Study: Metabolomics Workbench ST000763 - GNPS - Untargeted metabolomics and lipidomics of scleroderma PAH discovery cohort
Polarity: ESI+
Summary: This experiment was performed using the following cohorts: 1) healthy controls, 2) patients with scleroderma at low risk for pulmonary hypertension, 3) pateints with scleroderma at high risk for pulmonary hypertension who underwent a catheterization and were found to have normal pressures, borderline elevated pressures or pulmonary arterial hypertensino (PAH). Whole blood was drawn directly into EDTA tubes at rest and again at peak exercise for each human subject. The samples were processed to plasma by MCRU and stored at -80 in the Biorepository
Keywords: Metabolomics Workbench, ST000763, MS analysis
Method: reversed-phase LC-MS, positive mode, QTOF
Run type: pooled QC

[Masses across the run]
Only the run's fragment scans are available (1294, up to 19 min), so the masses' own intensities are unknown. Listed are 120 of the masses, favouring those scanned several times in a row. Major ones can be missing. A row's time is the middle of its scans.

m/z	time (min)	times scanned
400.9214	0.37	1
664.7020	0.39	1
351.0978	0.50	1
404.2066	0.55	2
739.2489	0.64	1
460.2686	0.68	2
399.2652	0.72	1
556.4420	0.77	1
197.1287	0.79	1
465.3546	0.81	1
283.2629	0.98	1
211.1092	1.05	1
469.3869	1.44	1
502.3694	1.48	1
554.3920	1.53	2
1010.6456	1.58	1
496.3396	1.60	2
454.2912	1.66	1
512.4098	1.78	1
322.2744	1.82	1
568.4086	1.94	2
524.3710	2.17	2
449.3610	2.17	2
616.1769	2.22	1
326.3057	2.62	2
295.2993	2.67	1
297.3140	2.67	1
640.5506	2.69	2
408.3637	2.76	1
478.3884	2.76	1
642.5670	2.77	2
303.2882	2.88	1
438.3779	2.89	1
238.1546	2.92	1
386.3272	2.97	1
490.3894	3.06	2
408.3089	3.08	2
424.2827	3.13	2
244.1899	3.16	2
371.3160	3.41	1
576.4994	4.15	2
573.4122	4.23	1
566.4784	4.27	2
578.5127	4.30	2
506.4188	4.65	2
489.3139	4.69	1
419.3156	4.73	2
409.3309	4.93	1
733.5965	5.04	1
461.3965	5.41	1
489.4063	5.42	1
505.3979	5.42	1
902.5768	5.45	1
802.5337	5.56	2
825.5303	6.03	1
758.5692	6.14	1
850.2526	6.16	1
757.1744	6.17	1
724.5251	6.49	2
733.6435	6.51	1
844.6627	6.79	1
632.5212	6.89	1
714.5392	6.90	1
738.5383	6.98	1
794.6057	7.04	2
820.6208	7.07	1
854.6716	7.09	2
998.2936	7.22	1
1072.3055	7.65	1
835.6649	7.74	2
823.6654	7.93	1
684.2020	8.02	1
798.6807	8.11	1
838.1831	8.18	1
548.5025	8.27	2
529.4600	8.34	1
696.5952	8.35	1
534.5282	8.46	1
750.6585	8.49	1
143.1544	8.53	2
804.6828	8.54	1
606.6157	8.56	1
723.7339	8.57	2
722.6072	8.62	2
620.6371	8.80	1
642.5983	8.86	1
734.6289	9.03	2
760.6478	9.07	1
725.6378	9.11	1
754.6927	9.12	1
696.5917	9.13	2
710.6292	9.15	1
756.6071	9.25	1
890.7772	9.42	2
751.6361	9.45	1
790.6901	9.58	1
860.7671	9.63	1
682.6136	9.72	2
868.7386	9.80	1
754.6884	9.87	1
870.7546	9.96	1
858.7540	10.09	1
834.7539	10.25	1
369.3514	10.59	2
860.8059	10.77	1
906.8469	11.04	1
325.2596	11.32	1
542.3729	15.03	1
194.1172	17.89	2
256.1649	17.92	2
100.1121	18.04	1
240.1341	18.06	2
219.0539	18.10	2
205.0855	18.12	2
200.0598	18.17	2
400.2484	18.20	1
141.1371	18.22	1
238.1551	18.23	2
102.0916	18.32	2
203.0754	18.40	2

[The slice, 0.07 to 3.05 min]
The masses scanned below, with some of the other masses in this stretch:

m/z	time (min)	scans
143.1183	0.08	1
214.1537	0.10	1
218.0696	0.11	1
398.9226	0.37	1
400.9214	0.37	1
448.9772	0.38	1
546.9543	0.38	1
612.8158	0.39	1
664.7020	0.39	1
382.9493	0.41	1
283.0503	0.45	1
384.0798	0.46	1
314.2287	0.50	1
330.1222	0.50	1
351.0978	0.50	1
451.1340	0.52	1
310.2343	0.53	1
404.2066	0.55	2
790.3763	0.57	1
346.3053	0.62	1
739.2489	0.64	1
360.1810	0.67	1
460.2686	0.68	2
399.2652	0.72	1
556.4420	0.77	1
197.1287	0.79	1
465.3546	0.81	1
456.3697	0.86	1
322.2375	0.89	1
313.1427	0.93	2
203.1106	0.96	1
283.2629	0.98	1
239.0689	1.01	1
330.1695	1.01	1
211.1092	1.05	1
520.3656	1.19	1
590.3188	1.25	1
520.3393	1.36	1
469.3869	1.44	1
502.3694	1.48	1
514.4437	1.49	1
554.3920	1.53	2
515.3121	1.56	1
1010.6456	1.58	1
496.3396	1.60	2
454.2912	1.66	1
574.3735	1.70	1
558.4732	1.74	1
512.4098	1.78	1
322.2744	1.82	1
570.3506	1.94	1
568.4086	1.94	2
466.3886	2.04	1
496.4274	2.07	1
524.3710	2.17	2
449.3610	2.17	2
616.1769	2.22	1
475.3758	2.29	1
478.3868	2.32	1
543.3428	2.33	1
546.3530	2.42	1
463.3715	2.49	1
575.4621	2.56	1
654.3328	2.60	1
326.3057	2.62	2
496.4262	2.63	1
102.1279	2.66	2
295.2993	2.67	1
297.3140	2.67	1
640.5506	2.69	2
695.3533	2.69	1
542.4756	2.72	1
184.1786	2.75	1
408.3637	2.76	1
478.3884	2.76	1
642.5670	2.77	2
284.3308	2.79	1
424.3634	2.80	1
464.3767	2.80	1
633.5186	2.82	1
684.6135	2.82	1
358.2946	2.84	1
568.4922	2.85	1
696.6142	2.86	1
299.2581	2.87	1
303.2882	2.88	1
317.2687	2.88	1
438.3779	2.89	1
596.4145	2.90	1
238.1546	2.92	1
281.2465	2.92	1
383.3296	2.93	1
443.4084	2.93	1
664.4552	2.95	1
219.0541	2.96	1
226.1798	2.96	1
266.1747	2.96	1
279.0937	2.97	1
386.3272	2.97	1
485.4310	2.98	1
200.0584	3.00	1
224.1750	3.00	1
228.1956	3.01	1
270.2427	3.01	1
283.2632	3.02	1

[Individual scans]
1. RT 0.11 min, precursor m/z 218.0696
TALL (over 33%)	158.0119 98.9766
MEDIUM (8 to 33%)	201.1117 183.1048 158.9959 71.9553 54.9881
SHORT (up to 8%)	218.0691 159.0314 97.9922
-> Likely calcium adduct ion: CaC7H16NO4+.

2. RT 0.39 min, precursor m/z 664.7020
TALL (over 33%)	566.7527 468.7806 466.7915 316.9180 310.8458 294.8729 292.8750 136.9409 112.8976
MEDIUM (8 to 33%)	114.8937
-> Likely inorganic or metal-containing ion.

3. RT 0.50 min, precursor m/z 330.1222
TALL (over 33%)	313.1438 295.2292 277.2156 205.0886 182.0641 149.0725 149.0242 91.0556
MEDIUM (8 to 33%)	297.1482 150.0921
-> Small ions: 150.0921 C9H12NO+, 91.0556 C7H7+. Commonly read as 91.0556 (benzyl or tropylium), though other structures fit.

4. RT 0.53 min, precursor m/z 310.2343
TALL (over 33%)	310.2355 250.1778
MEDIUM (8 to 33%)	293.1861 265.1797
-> Tentative composition C16H33NNaO3+. This ion alone may not settle the call.

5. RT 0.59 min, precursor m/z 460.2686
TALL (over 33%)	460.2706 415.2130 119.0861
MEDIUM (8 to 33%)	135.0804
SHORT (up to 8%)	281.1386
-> Losses from the precursor: C2H7N to 415.2130. Tentative composition C26H38NO6+.

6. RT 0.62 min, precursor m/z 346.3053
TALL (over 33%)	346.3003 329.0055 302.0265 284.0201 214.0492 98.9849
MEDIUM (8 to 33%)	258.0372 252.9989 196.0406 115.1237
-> Small ions: 115.1237 C6H15N2+.

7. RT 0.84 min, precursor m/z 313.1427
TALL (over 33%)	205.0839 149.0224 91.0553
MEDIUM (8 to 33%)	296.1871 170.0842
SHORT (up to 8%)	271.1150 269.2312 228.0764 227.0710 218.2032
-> Ion formula C19H21O4+; adduct and structure open. A better scan would help confirm this.

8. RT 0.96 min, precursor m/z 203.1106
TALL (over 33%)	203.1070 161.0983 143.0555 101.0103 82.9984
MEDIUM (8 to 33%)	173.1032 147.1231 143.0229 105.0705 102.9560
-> Unknown.

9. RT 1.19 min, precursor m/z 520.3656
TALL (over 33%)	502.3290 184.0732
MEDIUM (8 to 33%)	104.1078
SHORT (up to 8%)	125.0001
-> Small ions: 104.1078 C5H14NO+. Candidate ion formulas, none certain: C30H50NO6+ 0.12.

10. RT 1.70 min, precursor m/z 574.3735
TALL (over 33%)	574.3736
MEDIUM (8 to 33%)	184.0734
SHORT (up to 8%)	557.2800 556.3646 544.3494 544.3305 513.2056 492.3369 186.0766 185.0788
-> Losses from the precursor: H2O to 556.3646. Tentative composition C30H55NO7P+. The selected precursor is its M+2 isotope peak.

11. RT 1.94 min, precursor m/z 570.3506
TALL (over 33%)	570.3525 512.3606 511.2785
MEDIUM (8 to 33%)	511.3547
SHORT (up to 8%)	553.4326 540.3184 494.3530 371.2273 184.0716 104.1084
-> Losses from the precursor: C3H9N to 511.2785. Assigned product ions: 511.3547 C27H53NaO5P+, 511.2785 C25H45NaO7P+, 104.1084 C5H14NO+. Ion formula C28H54NNaO7P+; adduct and structure open.

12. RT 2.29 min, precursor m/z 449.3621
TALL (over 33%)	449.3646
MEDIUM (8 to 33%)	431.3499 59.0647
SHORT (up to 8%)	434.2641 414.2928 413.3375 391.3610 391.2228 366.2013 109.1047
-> Tentative composition C28H49O4+. This ion alone may not settle the call.

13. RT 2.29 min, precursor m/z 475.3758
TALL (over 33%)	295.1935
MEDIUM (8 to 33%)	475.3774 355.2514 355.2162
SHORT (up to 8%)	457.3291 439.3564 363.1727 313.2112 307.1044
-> Tentative composition C28H52NaO4+. This ion alone may not settle the call. Some main peaks are unassigned, so the spectrum may be mixed.

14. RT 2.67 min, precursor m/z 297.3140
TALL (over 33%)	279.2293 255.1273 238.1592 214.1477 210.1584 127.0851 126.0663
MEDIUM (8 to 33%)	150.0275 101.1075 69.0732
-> Not annotated.

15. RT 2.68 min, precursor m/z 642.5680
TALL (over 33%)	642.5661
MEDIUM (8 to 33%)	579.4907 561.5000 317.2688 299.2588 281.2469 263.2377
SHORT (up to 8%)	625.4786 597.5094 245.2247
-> Assigned ions: 317.2688 C18H37O4+, 299.2588 C18H35O3+, 263.2377 C18H31O+. Tentative composition C38H76NO6+.

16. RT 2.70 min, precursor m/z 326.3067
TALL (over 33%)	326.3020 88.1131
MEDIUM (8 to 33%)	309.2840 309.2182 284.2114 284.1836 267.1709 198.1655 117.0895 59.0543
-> Small ions: 88.1131 C5H14N+. Candidate ion formulas, none certain: C20H40NO2+ 0.09.

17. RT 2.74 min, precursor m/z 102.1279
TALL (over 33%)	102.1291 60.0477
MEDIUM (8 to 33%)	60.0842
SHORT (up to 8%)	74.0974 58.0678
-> Tentative composition C6H16N+.

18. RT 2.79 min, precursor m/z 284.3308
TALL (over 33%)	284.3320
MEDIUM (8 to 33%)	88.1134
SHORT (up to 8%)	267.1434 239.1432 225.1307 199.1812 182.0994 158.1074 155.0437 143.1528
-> Tentative composition C19H42N+.

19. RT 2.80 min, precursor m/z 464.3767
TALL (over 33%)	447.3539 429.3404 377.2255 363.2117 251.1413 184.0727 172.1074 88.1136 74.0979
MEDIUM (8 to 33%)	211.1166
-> Losses from the precursor: NH3 to 447.3539, H2O + NH3 to 429.3404.

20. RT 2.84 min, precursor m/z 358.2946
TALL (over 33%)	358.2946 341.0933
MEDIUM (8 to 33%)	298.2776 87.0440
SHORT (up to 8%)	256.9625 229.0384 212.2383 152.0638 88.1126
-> Tentative composition C20H40NO4+. This spectrum alone may not be enough to confirm it.

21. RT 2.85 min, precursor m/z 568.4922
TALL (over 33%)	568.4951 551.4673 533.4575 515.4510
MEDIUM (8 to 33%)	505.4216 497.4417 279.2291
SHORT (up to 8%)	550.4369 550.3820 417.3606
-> Losses from the precursor: NH3 to 551.4673, H2O + NH3 to 533.4575. Ion C34H66NO5+, likely [M+NH4]+ of C34H62O5; structure open. A better scan would help confirm this.

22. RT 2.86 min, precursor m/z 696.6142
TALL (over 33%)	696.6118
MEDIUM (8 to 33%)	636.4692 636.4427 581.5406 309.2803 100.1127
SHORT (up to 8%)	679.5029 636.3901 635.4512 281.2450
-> Fragments: 309.2803 C20H37O2+, 100.1127 C6H14N+. Tentative composition C42H82NO6+.

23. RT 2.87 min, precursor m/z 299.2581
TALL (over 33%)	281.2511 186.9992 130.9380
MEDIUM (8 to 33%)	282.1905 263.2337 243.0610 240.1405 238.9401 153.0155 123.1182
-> Tentative composition C18H35O3+.

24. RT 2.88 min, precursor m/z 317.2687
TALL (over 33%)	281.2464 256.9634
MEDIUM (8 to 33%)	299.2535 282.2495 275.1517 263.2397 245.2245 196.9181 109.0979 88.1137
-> Losses from the precursor: 3 H2O to 263.2397. Ion formula C18H37O4+; adduct and structure open. A better scan would help confirm this.

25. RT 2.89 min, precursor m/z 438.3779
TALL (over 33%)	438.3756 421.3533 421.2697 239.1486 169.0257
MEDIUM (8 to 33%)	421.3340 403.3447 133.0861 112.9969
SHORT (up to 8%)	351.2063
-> Losses from the precursor: NH3 to 421.3533.

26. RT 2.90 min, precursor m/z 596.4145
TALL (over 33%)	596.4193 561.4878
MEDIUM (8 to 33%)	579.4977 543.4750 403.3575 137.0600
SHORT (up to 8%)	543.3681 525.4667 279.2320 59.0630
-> Fragment formulas: 543.3681 C33H51O6+, 403.3575 C27H47O2+, 279.2320 C18H31O2+, 137.0600 C8H9O2+. Tentative composition C33H58NO8+.

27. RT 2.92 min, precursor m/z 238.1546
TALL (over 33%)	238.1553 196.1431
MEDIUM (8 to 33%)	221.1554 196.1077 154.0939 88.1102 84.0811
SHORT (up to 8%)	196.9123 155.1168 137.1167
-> Losses from the precursor: C3H6 to 196.1077. Tentative composition C12H20N3O2+. A better scan would help confirm this.

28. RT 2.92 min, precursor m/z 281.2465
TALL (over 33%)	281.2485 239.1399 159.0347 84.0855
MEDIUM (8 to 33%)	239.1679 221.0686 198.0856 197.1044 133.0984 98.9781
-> Tentative composition C18H33O2+. A better scan would help confirm this. Some main peaks are unassigned, so the spectrum may be mixed.

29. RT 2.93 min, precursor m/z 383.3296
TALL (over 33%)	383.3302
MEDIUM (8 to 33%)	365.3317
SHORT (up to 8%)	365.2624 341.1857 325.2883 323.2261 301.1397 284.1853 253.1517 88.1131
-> Small ions: 88.1131 C5H14N+.

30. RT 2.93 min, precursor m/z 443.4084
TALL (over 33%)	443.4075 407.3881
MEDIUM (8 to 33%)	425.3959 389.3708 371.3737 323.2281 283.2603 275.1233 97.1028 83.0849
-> Losses from the precursor: 2 H2O to 407.3881. Small ions: 83.0849 C6H11+.

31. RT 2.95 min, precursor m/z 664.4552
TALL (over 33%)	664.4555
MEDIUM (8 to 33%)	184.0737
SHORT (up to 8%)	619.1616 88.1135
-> Tentative composition C34H67NO9P+.
Structure candidates for C34H67NO9P [M]+, most likely first: CCCCCCCCCCCCCCCC(=O)OCCC(COP(=O)(O)OCC[N+](C)(C)C)OC(=O)CCCCCCCC=O 0.22; not listed 0.78

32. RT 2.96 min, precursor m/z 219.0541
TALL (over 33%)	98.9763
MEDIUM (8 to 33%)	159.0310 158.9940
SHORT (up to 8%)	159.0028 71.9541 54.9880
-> Likely metal adduct ion.

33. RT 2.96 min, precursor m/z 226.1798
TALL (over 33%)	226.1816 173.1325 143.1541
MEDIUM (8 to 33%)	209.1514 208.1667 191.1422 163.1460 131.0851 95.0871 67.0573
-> Ion formula C13H24NO2+; adduct and structure open. A better scan would help confirm this.

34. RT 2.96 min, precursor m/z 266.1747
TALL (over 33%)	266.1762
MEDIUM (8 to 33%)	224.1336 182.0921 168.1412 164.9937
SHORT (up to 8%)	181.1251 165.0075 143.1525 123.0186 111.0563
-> Unknown.

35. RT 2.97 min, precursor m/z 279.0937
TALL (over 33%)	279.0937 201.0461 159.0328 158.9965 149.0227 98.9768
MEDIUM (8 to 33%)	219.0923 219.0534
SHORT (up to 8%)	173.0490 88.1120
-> Ion formula C18H16OP+; adduct and structure open. Some main peaks are unassigned, so the spectrum may be mixed.

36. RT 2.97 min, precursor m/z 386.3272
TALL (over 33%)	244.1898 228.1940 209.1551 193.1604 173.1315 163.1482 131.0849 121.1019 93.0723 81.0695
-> Tentative composition C22H44NO4+. A better scan would help confirm this.

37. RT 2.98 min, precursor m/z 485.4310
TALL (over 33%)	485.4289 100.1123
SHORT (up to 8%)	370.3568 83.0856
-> Candidate ion formulas, none certain: C28H57N2O4+ 0.84. The first would be C28H56N2O4 as [M+H]+. Assuming C28H57N2O4+: assigned product ions: 100.1123 C6H14N+, 83.0856 C6H11+.

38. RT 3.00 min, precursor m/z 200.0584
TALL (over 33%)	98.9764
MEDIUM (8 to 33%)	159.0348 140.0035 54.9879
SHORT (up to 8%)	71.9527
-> Likely calcium adduct ion: CaC7H14NO3+.

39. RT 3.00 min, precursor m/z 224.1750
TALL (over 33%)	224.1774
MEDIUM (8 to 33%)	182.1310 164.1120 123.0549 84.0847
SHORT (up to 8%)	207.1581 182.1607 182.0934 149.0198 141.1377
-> Unknown.

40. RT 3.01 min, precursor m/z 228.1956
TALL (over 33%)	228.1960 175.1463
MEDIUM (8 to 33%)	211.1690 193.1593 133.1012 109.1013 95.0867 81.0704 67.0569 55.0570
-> Losses from the precursor: NH3 to 211.1690, H2O + NH3 to 193.1593. Fragments: 211.1690 C13H23O2+, 193.1593 C13H21O+, 133.1012 C10H13+, 109.1013 C8H13+, 95.0867 C7H11+, 81.0704 C6H9+. Ion formula C13H26NO2+; adduct and structure open.

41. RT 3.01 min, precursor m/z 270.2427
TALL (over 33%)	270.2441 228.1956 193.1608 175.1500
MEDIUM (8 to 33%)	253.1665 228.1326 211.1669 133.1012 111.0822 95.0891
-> Ion formula C16H32NO2+; adduct and structure open. A better scan would help confirm this.

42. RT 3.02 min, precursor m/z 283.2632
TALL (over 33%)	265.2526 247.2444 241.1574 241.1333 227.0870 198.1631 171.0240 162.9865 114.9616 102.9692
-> Losses from the precursor: 2 H2O to 247.2444. Tentative composition C18H35O2+. Possibly formed in the source.

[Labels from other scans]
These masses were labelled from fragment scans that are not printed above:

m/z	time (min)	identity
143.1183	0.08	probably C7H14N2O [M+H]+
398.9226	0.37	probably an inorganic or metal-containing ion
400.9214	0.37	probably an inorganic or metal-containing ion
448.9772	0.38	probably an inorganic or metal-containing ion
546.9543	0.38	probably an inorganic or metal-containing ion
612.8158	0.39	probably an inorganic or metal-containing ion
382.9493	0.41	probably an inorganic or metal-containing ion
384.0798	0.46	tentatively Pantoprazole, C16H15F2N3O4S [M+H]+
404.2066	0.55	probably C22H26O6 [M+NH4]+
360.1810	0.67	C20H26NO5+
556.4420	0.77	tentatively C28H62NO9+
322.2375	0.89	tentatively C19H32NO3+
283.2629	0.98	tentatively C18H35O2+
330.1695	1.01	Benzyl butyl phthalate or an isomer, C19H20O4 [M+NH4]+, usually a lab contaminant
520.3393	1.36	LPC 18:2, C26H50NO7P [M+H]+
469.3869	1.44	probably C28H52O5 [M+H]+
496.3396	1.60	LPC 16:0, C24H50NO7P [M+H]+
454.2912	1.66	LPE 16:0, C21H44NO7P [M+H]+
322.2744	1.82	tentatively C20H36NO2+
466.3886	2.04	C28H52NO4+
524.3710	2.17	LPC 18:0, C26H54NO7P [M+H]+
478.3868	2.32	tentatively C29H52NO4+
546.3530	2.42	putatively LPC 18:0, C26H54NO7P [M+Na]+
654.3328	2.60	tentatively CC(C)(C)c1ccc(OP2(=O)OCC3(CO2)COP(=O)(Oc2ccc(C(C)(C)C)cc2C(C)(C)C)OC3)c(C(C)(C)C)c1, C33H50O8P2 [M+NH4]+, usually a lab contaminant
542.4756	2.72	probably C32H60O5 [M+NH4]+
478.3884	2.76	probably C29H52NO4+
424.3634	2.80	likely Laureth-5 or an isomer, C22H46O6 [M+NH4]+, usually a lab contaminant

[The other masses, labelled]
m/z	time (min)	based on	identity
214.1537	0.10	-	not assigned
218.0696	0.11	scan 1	probably a calcium adduct ion
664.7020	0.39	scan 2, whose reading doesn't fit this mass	not assigned
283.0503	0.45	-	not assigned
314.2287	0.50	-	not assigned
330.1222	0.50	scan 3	not assigned
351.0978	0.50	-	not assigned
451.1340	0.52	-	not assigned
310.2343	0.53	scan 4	tentatively C16H33NNaO3+
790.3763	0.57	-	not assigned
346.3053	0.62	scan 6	not assigned
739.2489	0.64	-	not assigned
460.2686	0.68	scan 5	tentatively C26H38NO6+
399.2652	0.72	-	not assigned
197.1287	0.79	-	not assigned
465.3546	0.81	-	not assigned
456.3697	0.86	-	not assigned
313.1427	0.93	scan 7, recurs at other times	probably C19H21O4+ (perhaps background, or a peak's tail)
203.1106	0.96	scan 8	not assigned
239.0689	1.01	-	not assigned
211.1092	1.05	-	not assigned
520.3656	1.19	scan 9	not assigned
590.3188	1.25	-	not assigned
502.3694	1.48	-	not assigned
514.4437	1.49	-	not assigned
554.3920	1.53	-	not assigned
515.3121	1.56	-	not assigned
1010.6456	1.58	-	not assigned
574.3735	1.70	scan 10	perhaps an isotope peak of C30H55NO7P+
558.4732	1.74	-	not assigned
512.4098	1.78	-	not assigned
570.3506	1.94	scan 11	C28H54NNaO7P+
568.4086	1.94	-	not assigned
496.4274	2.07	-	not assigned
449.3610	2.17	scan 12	tentatively C28H49O4+
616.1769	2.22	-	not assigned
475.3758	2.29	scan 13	tentatively C28H52NaO4+ (the spectrum may be mixed)
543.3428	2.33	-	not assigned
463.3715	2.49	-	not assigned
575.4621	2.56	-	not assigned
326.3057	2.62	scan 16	not assigned
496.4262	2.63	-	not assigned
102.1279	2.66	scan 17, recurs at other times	tentatively C6H16N+ (perhaps background, or a peak's tail)
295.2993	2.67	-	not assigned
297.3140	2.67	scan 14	not assigned
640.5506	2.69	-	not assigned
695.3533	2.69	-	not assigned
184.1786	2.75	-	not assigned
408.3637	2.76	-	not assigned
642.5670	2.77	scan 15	tentatively C38H76NO6+
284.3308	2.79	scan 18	tentatively C19H42N+
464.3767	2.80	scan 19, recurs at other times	not assigned (perhaps background, or a peak's tail)
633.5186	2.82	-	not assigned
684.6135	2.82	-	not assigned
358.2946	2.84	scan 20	tentatively C20H40NO4+
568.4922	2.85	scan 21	probably C34H62O5 [M+NH4]+
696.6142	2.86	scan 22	tentatively C42H82NO6+
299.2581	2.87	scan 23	tentatively C18H35O3+
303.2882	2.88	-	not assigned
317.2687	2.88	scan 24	probably C18H37O4+
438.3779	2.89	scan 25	not assigned
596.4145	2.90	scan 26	tentatively C33H58NO8+
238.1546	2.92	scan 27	tentatively C12H20N3O2+
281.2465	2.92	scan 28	tentatively C18H33O2+ (the spectrum may be mixed)
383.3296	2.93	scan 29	not assigned
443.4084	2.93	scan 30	not assigned
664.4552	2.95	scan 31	tentatively C34H67NO9P+
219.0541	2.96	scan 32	probably a metal adduct ion
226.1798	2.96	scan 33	probably C13H24NO2+
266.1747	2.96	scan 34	not assigned
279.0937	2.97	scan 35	probably C18H16OP+ (the spectrum may be mixed)
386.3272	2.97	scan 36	tentatively C22H44NO4+
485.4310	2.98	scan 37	not assigned
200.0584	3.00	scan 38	probably a calcium adduct ion
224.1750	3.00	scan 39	not assigned
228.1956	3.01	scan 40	C13H26NO2+
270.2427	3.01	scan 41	probably C16H32NO2+
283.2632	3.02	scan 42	tentatively C18H35O2+